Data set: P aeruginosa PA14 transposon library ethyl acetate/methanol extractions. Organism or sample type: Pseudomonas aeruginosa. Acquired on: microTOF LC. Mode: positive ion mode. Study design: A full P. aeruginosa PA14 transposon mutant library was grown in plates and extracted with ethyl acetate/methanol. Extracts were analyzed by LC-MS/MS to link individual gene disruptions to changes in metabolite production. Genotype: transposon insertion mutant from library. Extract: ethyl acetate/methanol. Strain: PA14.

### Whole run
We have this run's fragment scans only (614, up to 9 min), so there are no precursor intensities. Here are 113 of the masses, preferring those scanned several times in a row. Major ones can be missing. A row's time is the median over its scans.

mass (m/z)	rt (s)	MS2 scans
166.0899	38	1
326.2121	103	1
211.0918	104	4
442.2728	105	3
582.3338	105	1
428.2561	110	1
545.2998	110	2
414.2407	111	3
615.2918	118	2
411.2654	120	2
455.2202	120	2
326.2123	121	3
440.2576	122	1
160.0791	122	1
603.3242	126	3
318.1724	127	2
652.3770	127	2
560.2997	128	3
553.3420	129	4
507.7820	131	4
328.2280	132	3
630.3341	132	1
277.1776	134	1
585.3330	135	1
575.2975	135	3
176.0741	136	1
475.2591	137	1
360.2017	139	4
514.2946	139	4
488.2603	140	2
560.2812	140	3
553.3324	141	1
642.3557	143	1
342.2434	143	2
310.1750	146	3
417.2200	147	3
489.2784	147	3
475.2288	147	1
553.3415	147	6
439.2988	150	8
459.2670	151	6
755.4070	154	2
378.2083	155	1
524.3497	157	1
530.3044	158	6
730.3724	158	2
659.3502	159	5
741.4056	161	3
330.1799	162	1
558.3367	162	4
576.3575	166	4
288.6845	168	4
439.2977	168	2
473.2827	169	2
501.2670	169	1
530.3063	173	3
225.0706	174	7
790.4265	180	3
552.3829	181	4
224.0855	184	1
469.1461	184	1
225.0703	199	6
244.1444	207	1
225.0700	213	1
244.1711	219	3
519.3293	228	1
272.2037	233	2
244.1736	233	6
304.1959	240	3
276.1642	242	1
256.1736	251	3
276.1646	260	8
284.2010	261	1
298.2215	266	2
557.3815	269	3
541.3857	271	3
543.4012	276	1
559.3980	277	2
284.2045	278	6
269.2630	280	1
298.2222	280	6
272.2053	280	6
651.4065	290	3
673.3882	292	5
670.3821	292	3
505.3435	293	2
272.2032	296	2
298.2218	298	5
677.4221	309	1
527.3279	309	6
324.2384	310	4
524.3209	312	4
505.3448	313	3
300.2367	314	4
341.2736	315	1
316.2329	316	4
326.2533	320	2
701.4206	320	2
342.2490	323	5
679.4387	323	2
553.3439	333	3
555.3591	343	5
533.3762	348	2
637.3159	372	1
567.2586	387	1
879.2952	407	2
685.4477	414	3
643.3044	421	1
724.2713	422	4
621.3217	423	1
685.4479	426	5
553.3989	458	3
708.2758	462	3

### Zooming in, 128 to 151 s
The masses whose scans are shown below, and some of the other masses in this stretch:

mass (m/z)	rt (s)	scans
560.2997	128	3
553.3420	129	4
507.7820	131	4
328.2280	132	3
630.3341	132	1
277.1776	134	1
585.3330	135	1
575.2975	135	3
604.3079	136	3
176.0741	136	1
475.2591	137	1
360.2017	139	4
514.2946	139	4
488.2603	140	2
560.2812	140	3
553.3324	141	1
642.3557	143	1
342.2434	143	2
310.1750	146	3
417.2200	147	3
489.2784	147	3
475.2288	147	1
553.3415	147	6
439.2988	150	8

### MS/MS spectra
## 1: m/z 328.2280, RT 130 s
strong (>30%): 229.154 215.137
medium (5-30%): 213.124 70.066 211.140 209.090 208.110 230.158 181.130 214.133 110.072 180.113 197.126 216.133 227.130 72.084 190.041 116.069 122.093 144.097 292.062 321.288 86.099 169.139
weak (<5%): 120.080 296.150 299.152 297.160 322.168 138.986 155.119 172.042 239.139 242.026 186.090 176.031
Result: Tentative composition C21H30NO2+. The call may need more than this one scan. Some main peaks are unassigned, so the spectrum may be mixed.

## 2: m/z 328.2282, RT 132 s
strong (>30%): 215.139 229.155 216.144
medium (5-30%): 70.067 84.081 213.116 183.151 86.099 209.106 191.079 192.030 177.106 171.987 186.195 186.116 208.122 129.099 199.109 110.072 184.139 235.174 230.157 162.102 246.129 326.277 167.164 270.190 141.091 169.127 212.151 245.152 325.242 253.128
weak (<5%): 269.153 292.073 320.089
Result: Tentative composition C21H30NO2+. The call may need more than this one scan. Some main peaks are unassigned, so the spectrum may be mixed.

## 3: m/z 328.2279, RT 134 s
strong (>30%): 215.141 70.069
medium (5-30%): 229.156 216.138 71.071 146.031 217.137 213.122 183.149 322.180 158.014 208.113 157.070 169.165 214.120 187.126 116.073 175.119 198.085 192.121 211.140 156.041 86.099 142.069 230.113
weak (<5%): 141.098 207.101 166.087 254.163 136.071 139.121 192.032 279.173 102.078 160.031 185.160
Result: Tentative composition C21H30NO2+. The call may need more than this one scan.
Fragment ions:
m/z 166.087 C9H12NO2+
m/z 215.141 C15H19O+
m/z 216.138 C14H18NO+
m/z 229.156 C16H21O+
m/z 279.173 C20H23O+
Possible structures for C21H29NO2 [M+H]+ (probability):
0.08 1-hydroxy-3-methyl-2-[(E)-undec-2-enyl]quinolin-4-one, CCCCCCCCC=CCc1c(C)c(=O)c2ccccc2n1O
0.07 CCCCCCC=CCCCCc1cc(O)c2ccccc2[n+]1[O-] (in silico)
0.85 other

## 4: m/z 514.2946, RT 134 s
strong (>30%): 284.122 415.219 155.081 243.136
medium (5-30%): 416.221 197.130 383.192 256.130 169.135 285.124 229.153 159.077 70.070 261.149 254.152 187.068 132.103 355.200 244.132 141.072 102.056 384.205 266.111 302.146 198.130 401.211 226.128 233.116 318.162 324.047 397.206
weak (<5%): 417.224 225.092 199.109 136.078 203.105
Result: Ion C23H40N5O8+, likely [M+H]+ of C23H39N5O8; structure open. This scan alone may not settle the call.
Fragment ions:
m/z 102.056 C4H8NO2+
m/z 132.103 C6H14NO2+
m/z 155.081 C7H11N2O2+
m/z 159.077 C6H11N2O3+
m/z 169.135 C9H17N2O+
m/z 198.130 C14H16N+
m/z 225.092 C15H13O2+
m/z 229.153 C11H21N2O3+
m/z 261.149 C16H21O3+
m/z 302.146 C11H20N5O5+
m/z 318.162 C8H24N5O8+
m/z 397.206 C18H29N4O6+
m/z 401.211 C22H29N2O5+
m/z 415.219 C18H31N4O7+

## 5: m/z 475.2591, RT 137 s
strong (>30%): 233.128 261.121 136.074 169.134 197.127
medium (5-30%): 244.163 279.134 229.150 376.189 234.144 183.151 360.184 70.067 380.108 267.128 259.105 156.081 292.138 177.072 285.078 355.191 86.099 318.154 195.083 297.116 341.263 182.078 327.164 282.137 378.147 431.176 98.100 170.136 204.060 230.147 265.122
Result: Ion C24H35N4O6+, likely [M+H]+ of C24H34N4O6; structure open. This scan alone may not settle the call.
Fragment ions:
m/z 70.067 C4H8N+
m/z 156.081 C11H10N+
m/z 169.134 C9H17N2O+
m/z 182.078 C4H12N3O5+
m/z 195.083 C14H11O+
m/z 197.127 C10H17N2O2+
m/z 204.060 C6H10N3O5+
m/z 230.147 C10H20N3O3+
m/z 233.128 C13H17N2O2+
m/z 234.144 C9H20N3O4+
m/z 244.163 C11H22N3O3+
m/z 265.122 C18H17O2+
m/z 267.128 C8H19N4O6+
m/z 279.134 C14H19N2O4+
m/z 285.078 C16H13O5+
m/z 297.116 C12H17N4O5+
m/z 376.189 C19H26N3O5+
Possible structures for C24H34N4O6 [M+H]+ (probability):
0.15 CC(C)C(N)C(=O)N1CCCC1C(=O)NC(Cc1ccc(O)cc1)C(=O)N1CCCC1C(=O)O (in silico)
0.85 other

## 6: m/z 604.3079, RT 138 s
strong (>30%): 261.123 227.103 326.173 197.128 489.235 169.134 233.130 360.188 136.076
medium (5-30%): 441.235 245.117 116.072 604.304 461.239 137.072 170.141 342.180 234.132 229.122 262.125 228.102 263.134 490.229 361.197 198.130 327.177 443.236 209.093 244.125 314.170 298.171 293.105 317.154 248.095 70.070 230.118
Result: Likely beta-casochemotide-1, CC(C)C(NC(=O)C1CCCN1C(=O)C(N)Cc1ccc(O)cc1)C(=O)NC(CCC(=O)O)C(=O)N1CCCC1C(=O)O or a close isomer (C29H41N5O9, [M+H]+).
Fragment ions:
m/z 116.072 C5H10NO2+
m/z 136.076 C8H10NO+
m/z 137.072 C7H9N2O+
m/z 169.134 C9H17N2O+
m/z 170.141 C7H16N5+
m/z 197.128 C10H17N2O2+
m/z 209.093 C10H13N2O3+
m/z 227.103 C10H15N2O4+
m/z 228.102 C14H14NO2+
m/z 229.122 C15H17O2+
m/z 230.118 C14H16NO2+
m/z 244.125 C5H18N5O6+
m/z 245.117 C15H17O3+
m/z 248.095 C14H10N5+
m/z 261.123 C14H17N2O3+
m/z 263.134 C9H19N4O5+
m/z 298.171 C9H24N5O6+
m/z 489.235 C24H33N4O7+
m/z 604.304 C29H42N5O9+ precursor

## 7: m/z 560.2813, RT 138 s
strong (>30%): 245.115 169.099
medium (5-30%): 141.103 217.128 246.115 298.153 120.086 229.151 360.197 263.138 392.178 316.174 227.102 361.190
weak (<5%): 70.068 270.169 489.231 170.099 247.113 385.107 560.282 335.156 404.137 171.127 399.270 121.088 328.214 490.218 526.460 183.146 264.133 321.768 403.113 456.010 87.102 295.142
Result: Likely CC(N)C(=O)N1CCCC1C(=O)NC(Cc1ccccc1)C(=O)N1CCCC1C(=O)NC(CCC(=O)O)C(=O)O or a close isomer (C27H37N5O8, [M+H]+).
Fragment ions:
m/z 141.103 C7H13N2O+
m/z 169.099 C13H13+
m/z 217.128 C8H17N4O3+
m/z 227.102 C10H15N2O4+
m/z 247.113 C18H15O+
m/z 263.138 C14H19N2O3+
m/z 489.231 C24H33N4O7+

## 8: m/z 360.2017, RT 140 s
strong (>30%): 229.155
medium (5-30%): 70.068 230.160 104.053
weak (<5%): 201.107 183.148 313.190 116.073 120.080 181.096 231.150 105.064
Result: Tentative composition C17H30NO7+. The call may need more than this one scan. Some main peaks are unassigned, so the spectrum may be mixed.

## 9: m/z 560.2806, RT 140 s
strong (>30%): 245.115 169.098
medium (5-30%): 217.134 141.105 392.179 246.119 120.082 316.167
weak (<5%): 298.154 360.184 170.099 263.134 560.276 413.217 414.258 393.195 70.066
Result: Likely CC(N)C(=O)N1CCCC1C(=O)NC(Cc1ccccc1)C(=O)N1CCCC1C(=O)NC(CCC(=O)O)C(=O)O or a close isomer (C27H37N5O8, [M+H]+). Likely class: Polypeptides.
Fragment ions:
m/z 120.082 C8H10N+
m/z 169.098 C8H13N2O2+
m/z 217.134 C13H17N2O+
m/z 560.276 C27H38N5O8+ precursor

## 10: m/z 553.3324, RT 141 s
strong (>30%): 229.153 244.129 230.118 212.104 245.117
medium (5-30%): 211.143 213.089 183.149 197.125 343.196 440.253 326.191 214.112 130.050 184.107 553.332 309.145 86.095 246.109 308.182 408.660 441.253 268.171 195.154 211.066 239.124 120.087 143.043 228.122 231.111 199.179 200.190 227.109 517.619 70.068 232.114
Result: Ion C26H45N6O7+, likely [M+H]+ of C26H44N6O7; structure open. This scan alone may not settle the call.
Fragment ions:
m/z 86.095 C5H12N+
m/z 130.050 C5H8NO3+
m/z 183.149 C10H19N2O+
m/z 197.125 C5H17N4O4+
m/z 211.066 C4H11N4O6+
m/z 211.143 C11H19N2O2+
m/z 212.104 C9H14N3O3+
m/z 229.153 C11H21N2O3+
m/z 230.118 C14H16NO2+
m/z 232.114 C17H14N+
m/z 244.129 C10H18N3O4+
m/z 246.109 C9H16N3O5+
m/z 268.171 C18H22NO+
m/z 309.145 C15H21N2O5+
m/z 326.191 C12H28N3O7+
m/z 441.253 C24H33N4O4+
m/z 553.332 C26H45N6O7+ precursor

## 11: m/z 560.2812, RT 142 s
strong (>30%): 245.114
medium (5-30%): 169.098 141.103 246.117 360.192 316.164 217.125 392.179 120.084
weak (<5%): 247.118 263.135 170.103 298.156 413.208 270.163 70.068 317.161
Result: Likely CC(N)C(=O)N1CCCC1C(=O)NC(Cc1ccccc1)C(=O)N1CCCC1C(=O)NC(CCC(=O)O)C(=O)O or a close isomer (C27H37N5O8, [M+H]+).
Fragment ions:
m/z 141.103 C7H13N2O+
m/z 169.098 C8H13N2O2+
m/z 245.114 C10H17N2O5+

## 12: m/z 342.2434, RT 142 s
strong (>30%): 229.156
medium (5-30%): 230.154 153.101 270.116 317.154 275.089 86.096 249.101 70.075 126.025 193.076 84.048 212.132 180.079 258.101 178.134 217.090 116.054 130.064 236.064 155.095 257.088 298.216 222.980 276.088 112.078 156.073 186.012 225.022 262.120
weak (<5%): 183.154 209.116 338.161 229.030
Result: [M+H]+ of C17H31N3O4; a weak lead is diprotin A, CCC(C)C(N)C(=O)N1CCCC1C(=O)NC(C(=O)O)C(C)CC or something close to it. This scan alone may not settle the call.
Fragment ions:
m/z 86.096 C5H12N+
m/z 130.064 C9H8N+
m/z 153.101 C8H13N2O+
m/z 178.134 C10H16N3+
m/z 180.079 C13H10N+
m/z 209.116 C12H17O3+
m/z 229.156 C11H21N2O3+
m/z 230.154 C15H20NO+
m/z 298.216 C15H28N3O3+
Possible structures for C17H31N3O4 [M+H]+ (probability):
0.29 diprotin A, CCC(C)C(N)C(=O)N1CCCC1C(=O)NC(C(=O)O)C(C)CC
0.04 Ile-Pro-Leu, CCC(C)C(N)C(=O)N1CCCC1C(=O)NC(CC(C)C)C(=O)O
0.03 Leu-Pro-Ile, CCC(C)C(NC(=O)C1CCCN1C(=O)C(N)CC(C)C)C(=O)O
0.64 other

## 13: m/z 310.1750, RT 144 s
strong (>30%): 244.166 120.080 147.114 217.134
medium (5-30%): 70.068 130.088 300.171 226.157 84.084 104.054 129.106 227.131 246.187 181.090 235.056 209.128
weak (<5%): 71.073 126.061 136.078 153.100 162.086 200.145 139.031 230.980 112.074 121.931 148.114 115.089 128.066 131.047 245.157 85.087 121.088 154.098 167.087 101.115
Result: Tentative composition C15H24N3O4+. The call may need more than this one scan.
Fragment ions:
m/z 112.074 C6H10NO+
m/z 120.080 C8H10N+
m/z 130.088 C6H12NO2+
m/z 147.114 C6H15N2O2+
m/z 162.086 C5H12N3O3+
m/z 200.145 C14H18N+
m/z 209.128 C11H17N2O2+
m/z 217.134 C13H17N2O+
m/z 226.157 C11H20N3O2+
m/z 244.166 C11H22N3O3+
Possible structures for C15H23N3O4 [M+H]+ (probability):
0.47 Pro-Pro-Pro, O=C(O)C1CCCN1C(=O)C1CCCN1C(=O)C1CCCN1
0.53 other

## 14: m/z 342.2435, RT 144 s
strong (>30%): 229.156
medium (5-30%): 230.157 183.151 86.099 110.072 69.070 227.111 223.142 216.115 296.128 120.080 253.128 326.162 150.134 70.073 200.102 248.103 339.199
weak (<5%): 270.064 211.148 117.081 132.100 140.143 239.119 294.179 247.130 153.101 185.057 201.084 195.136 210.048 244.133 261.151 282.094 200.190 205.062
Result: Ion C17H32N3O4+, likely [M+H]+ of C17H31N3O4; structure open. This scan alone may not settle the call.
Fragment ions:
m/z 69.070 C5H9+
m/z 110.072 C5H8N3+
m/z 120.080 C8H10N+
m/z 132.100 C6H14NO2+
m/z 140.143 C9H18N+
m/z 183.151 C10H19N2O+
m/z 200.102 C8H14N3O3+
m/z 211.148 C16H19+
m/z 223.142 C12H19N2O2+
m/z 294.179 C15H24N3O3+
Possible structures for C17H31N3O4 [M+H]+ (probability):
0.29 diprotin A, CCC(C)C(N)C(=O)N1CCCC1C(=O)NC(C(=O)O)C(C)CC
0.04 Ile-Pro-Leu, CCC(C)C(N)C(=O)N1CCCC1C(=O)NC(CC(C)C)C(=O)O
0.67 other

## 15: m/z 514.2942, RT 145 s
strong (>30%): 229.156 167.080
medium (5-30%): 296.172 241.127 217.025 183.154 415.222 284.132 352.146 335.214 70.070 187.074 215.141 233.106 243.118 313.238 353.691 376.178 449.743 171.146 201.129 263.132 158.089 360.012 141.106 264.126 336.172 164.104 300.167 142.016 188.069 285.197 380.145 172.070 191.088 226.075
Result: Ion C23H40N5O8+, likely [M+H]+ of C23H39N5O8; structure open. This scan alone may not settle the call.
Fragment ions:
m/z 172.070 C6H10N3O3+
m/z 201.129 C14H17O+
m/z 263.132 C9H19N4O5+
m/z 285.197 C18H25N2O+
m/z 336.172 C20H22N3O2+

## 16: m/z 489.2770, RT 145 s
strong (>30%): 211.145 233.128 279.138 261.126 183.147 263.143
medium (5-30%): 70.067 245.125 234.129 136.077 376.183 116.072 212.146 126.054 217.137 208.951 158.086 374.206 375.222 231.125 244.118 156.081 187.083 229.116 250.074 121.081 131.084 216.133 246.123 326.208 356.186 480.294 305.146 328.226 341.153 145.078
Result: Tentative composition C25H37N4O6+. This scan alone may not settle the call.
Fragment ions:
m/z 70.067 C4H8N+
m/z 116.072 C5H10NO2+
m/z 126.054 C6H8NO2+
m/z 131.084 C10H11+
m/z 136.077 C8H10NO+
m/z 145.078 C9H9N2+
m/z 156.081 C11H10N+
m/z 183.147 C10H19N2O+
m/z 187.083 C6H11N4O3+
m/z 211.145 C11H19N2O2+
m/z 216.133 C9H18N3O3+
m/z 233.128 C13H17N2O2+
m/z 244.118 C11H18NO5+
m/z 245.125 C9H17N4O4+
m/z 246.123 C13H16N3O2+
m/z 263.143 C19H19O+
m/z 279.138 C19H19O2+
m/z 356.186 C21H26NO4+
m/z 374.206 C20H28N3O4+
m/z 376.183 C19H26N3O5+
Possible structures for C25H36N4O6 [M+H]+ (probability):
0.21 CC(C)CC(N)C(=O)N1CCCC1C(=O)NC(Cc1ccc(O)cc1)C(=O)N1CCCC1C(=O)O
0.03 CCC(C)C(N)C(=O)N1CCCC1C(=O)NC(Cc1ccc(O)cc1)C(=O)N1CCCC1C(=O)O (in silico)
0.76 other

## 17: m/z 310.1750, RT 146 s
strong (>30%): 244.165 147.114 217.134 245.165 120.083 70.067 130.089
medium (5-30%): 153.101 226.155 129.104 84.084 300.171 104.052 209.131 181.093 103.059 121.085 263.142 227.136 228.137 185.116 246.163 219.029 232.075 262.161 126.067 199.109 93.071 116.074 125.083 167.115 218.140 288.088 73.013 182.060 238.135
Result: Tentative composition C15H24N3O4+. The call may need more than this one scan.
Fragment ions:
m/z 93.071 C7H9+
m/z 126.067 C5H8N3O+
m/z 129.104 C6H13N2O+
m/z 147.114 C6H15N2O2+
m/z 153.101 C8H13N2O+
m/z 182.060 C12H8NO+
m/z 185.116 C10H17O3+
m/z 199.109 C9H15N2O3+
m/z 217.134 C13H17N2O+
m/z 218.140 C10H20NO4+
m/z 226.155 C11H20N3O2+
m/z 227.136 C11H19N2O3+
m/z 238.135 C15H16N3+
m/z 244.165 C11H22N3O3+
m/z 246.163 C14H20N3O+
Possible structures for C15H23N3O4 [M+H]+ (probability):
0.41 Pro-Pro-Pro, O=C(O)C1CCCN1C(=O)C1CCCN1C(=O)C1CCCN1
0.59 other

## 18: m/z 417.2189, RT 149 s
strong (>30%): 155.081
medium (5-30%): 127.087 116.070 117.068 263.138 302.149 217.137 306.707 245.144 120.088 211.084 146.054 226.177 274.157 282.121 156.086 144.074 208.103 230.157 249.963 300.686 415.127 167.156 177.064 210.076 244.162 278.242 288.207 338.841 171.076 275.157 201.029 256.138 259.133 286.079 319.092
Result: Ion C21H29N4O5+, likely [M+H]+ of C21H28N4O5; structure open. This scan alone may not settle the call.
Fragment ions:
m/z 116.070 C5H10NO2+
m/z 117.068 C4H9N2O2+
m/z 127.087 C6H11N2O+
m/z 146.054 C4H8N3O3+
m/z 155.081 C7H11N2O2+
m/z 167.156 C10H19N2+
m/z 171.076 C7H11N2O3+
m/z 210.076 C10H12NO4+
m/z 230.157 C15H20NO+
m/z 259.133 C16H19O3+
m/z 263.138 C14H19N2O3+
m/z 288.207 C17H26N3O+
m/z 302.149 C16H20N3O3+
Possible structures for C21H28N4O5 [M+H]+ (probability):
0.12 NCC(=O)N1CCCC1C(=O)NC(Cc1ccccc1)C(=O)N1CCCC1C(=O)O (in silico)
0.88 other

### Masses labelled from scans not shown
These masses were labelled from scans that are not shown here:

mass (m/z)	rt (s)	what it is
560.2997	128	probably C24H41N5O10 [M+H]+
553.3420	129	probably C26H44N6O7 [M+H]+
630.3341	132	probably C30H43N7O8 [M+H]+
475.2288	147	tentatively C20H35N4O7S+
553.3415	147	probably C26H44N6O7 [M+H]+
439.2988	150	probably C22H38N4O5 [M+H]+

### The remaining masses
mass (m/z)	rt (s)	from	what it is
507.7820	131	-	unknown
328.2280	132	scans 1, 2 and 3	tentatively C21H30NO2+ (the spectrum may be mixed)
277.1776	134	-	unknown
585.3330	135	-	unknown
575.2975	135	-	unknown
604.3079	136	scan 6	likely beta-casochemotide-1 or an isomer, C29H41N5O9 [M+H]+
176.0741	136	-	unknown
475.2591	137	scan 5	probably C24H34N4O6 [M+H]+
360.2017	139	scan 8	tentatively C17H30NO7+ (the spectrum may be mixed)
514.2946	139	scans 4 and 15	probably C23H39N5O8 [M+H]+
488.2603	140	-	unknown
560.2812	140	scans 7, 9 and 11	likely CC(N)C(=O)N1CCCC1C(=O)NC(Cc1ccccc1)C(=O)N1CCCC1C(=O)NC(CCC(=O)O)C(=O)O or an isomer, C27H37N5O8 [M+H]+
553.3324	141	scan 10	probably C26H44N6O7 [M+H]+
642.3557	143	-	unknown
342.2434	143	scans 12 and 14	tentatively diprotin A or an isomer, C17H31N3O4 [M+H]+
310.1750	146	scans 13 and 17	tentatively C15H24N3O4+
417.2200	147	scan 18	probably C21H28N4O5 [M+H]+
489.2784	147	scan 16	tentatively C25H37N4O6+